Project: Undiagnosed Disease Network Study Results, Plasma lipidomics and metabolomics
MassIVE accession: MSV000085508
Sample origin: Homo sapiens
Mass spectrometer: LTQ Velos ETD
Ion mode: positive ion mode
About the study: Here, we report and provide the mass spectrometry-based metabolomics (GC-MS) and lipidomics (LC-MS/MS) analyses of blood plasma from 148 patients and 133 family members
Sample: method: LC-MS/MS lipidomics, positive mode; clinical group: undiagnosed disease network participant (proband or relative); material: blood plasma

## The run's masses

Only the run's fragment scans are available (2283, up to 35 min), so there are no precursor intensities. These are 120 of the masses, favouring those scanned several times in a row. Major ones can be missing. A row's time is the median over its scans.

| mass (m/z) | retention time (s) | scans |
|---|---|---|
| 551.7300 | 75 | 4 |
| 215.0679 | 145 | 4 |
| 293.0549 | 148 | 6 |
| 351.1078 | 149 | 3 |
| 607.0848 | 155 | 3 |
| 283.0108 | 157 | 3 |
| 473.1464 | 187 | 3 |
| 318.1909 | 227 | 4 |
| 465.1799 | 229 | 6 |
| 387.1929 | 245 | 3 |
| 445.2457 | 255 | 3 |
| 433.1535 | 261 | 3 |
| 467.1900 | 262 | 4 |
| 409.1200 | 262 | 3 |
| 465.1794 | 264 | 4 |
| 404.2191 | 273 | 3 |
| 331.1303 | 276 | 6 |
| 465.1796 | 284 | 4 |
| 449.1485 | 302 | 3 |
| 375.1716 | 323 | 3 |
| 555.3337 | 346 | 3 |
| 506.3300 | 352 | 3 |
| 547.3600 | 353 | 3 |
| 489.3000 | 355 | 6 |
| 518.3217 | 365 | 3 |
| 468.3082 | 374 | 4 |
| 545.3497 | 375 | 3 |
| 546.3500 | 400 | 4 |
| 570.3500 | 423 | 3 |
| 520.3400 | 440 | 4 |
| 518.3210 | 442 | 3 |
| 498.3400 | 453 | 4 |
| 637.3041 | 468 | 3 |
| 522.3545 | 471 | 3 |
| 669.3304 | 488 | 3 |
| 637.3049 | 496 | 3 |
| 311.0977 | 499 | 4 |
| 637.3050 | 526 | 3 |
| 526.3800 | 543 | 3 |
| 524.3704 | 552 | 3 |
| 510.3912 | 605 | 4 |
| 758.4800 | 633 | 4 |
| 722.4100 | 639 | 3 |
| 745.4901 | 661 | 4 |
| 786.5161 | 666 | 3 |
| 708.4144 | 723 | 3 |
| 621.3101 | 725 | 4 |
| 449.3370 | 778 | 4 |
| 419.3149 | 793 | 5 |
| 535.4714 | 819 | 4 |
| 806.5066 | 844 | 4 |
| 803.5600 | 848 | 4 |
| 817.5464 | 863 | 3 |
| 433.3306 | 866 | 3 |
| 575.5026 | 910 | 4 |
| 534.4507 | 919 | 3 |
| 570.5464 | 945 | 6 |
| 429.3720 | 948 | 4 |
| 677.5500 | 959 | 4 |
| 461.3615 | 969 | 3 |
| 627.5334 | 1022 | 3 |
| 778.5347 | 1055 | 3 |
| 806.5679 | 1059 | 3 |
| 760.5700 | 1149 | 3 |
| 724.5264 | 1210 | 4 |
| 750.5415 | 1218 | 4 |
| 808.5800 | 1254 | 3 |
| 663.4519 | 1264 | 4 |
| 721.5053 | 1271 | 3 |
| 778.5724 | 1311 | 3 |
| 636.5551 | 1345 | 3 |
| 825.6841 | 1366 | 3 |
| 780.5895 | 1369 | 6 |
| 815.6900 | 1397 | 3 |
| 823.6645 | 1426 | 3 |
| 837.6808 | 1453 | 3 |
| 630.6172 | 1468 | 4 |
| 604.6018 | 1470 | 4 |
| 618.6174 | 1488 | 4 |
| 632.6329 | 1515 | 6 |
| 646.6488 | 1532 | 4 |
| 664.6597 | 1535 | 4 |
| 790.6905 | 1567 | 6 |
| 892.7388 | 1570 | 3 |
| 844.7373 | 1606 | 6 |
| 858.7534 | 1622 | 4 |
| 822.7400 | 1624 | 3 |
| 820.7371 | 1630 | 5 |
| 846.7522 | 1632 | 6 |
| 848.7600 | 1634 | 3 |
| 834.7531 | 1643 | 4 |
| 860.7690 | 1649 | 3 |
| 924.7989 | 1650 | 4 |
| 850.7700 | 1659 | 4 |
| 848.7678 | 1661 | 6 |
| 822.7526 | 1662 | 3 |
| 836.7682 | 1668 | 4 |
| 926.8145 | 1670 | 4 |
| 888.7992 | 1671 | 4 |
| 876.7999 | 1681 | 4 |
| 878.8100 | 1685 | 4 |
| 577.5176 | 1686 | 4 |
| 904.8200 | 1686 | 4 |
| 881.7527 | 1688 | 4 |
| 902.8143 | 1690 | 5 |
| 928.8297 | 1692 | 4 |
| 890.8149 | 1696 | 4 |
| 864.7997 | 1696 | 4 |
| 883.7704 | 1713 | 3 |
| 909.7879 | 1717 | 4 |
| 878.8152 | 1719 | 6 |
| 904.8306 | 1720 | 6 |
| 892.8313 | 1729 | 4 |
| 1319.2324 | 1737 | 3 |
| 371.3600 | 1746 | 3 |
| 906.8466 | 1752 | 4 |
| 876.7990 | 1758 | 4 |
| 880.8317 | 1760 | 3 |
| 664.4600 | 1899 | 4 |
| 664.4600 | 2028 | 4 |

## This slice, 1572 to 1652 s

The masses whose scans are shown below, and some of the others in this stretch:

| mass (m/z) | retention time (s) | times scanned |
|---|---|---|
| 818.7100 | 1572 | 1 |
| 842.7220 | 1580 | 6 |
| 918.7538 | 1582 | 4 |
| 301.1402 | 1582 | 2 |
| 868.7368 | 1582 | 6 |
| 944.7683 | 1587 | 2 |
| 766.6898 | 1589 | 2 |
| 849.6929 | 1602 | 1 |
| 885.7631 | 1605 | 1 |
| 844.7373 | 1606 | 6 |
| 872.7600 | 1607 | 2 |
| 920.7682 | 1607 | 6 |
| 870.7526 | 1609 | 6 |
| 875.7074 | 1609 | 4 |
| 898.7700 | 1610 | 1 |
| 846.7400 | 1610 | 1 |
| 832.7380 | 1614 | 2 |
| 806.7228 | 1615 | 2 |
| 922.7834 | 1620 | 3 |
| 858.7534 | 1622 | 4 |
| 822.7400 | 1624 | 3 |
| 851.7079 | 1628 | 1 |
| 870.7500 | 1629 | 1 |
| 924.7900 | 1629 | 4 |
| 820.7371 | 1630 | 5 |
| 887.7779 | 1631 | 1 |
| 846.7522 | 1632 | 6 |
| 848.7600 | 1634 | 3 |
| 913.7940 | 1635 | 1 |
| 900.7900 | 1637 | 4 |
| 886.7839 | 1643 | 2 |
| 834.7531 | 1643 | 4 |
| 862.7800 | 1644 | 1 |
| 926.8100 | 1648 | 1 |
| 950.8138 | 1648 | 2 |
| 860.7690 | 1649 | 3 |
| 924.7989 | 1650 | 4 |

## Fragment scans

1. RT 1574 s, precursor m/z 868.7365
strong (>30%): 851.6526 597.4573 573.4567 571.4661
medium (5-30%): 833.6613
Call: Best ion formula, uncertain: C55H98NO6+. Some main peaks are unassigned, so the spectrum may be mixed.

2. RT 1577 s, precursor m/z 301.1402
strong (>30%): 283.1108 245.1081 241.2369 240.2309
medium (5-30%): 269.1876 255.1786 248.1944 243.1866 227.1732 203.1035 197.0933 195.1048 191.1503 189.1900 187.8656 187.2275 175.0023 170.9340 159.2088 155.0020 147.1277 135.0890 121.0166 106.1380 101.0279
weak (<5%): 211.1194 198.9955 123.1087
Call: Best ion formula, uncertain: C16H22NaO4+. A better scan would help confirm this.

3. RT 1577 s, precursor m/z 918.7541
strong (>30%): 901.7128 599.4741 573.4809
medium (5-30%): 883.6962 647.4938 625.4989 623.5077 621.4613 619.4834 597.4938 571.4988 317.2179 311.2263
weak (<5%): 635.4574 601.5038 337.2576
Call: The ion is C59H100NO6+.

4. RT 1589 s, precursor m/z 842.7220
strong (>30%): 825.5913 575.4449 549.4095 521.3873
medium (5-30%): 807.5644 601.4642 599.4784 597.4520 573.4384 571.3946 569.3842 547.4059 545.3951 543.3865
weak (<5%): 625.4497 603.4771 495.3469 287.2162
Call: Best ion formula, uncertain: C53H96NO6+. Some main peaks are unassigned, so the spectrum may be mixed.

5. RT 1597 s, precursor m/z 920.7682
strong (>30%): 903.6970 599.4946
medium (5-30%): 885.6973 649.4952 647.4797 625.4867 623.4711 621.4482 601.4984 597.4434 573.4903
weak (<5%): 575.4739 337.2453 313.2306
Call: Best ion formula, uncertain: C59H102NO6+.

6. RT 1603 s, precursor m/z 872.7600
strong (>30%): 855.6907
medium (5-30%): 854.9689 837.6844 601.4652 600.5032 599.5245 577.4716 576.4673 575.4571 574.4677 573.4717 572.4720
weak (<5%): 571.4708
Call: The ion is C55H100NO6+. The selected precursor is its M+2 isotope peak.

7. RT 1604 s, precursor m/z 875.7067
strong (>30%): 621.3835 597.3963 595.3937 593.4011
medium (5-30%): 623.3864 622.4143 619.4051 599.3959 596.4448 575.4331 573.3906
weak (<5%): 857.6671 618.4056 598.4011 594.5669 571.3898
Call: The ion is C55H96NaO6+. A better scan would help confirm this.

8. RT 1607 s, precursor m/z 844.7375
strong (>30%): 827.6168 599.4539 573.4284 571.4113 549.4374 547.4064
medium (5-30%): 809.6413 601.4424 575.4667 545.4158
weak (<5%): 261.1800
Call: Best ion formula, uncertain: C53H98NO6+. Some main peaks are unassigned, so the spectrum may be mixed.

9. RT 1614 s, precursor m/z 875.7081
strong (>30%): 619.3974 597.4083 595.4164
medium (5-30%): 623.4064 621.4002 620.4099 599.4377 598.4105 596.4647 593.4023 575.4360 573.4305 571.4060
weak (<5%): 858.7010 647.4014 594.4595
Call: The ion is C55H96NaO6+. A better scan would help confirm this.

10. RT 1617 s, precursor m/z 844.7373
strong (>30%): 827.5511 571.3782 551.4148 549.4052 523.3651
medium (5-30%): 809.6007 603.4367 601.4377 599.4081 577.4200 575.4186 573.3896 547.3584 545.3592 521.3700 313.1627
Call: The ion is C53H98NO6+. A better scan would help confirm this. Some main peaks are unassigned, so the spectrum may be mixed.

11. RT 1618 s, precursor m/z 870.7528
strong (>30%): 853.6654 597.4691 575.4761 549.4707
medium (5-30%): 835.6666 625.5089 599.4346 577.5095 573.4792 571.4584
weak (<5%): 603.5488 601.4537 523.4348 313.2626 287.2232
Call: The ion is C55H100NO6+. Some main peaks are unassigned, so the spectrum may be mixed.

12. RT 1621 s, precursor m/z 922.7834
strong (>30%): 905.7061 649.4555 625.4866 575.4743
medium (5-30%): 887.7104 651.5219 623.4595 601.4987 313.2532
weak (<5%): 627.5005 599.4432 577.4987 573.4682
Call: Best ion formula, uncertain: C59H104NO6+. Some main peaks are unassigned, so the spectrum may be mixed.

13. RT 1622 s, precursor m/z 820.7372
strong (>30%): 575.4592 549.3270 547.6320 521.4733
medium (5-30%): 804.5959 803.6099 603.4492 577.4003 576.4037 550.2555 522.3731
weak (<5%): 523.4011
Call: Best ion formula, uncertain: C51H98NO6+. A better scan would help confirm this. Some main peaks are unassigned, so the spectrum may be mixed.

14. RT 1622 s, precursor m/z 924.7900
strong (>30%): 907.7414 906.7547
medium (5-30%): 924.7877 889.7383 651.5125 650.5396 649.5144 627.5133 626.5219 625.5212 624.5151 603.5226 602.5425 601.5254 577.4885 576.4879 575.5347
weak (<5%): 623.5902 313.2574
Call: Best ion formula, uncertain: C59H104NO6+. The selected precursor is its M+2 isotope peak.

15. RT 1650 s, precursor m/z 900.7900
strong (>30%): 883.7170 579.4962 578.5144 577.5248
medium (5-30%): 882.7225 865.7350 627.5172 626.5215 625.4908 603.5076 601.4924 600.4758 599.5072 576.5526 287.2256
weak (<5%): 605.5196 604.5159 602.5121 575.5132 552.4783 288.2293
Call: The ion is C57H104NO6+. The selected precursor is its M+2 isotope peak.

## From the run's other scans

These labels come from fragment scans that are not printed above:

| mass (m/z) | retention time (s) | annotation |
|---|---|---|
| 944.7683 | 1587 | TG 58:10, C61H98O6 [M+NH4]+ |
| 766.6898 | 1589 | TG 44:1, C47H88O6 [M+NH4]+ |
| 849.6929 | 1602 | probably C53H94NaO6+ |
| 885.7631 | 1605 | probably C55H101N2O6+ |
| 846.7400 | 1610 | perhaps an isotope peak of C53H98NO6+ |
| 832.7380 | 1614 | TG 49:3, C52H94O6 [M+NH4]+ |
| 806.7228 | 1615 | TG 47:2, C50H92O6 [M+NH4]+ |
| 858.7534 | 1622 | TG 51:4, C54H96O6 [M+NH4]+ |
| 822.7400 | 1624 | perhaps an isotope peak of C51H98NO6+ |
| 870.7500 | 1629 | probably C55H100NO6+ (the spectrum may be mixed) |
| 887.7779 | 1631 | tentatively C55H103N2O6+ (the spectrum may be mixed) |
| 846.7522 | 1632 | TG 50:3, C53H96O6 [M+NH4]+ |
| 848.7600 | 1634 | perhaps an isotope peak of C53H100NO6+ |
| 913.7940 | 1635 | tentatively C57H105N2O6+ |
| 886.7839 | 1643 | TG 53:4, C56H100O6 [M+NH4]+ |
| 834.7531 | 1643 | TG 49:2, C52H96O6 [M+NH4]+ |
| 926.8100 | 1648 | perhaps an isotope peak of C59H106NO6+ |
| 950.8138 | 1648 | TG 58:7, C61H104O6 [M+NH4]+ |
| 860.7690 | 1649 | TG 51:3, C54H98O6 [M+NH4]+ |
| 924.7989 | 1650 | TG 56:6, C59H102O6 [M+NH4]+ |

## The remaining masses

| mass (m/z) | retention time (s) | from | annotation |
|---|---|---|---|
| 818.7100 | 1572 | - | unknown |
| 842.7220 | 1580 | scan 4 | tentatively C53H96NO6+ (the spectrum may be mixed) |
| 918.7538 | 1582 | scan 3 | probably C59H100NO6+ |
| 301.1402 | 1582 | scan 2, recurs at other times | tentatively C16H22NaO4+ (perhaps background, or a peak's tail) |
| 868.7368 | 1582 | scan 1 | tentatively C55H98NO6+ (the spectrum may be mixed) |
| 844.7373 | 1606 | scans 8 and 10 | tentatively C53H98NO6+ (the spectrum may be mixed) |
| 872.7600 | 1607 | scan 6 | perhaps an isotope peak of C55H100NO6+ |
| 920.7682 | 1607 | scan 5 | tentatively C59H102NO6+ |
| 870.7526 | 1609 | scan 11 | probably C55H100NO6+ (the spectrum may be mixed) |
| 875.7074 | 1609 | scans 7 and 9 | probably C55H96NaO6+ |
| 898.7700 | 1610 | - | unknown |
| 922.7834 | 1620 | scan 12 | tentatively C59H104NO6+ (the spectrum may be mixed) |
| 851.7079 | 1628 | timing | probably [M+Na]+ of the molecule that gives 846.7522 (TG 50:3) |
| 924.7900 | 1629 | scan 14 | perhaps an isotope peak of C59H104NO6+ |
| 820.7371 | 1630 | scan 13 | tentatively C51H98NO6+ (the spectrum may be mixed) |
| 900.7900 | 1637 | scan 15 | perhaps an isotope peak of C57H104NO6+ |
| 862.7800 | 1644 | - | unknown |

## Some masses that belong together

- At 1632 s, 2 masses probably come from one molecule, TG 50:3 (C53H96O6): 846.7522 [M+NH4]+ and 851.7079 [M+Na]+.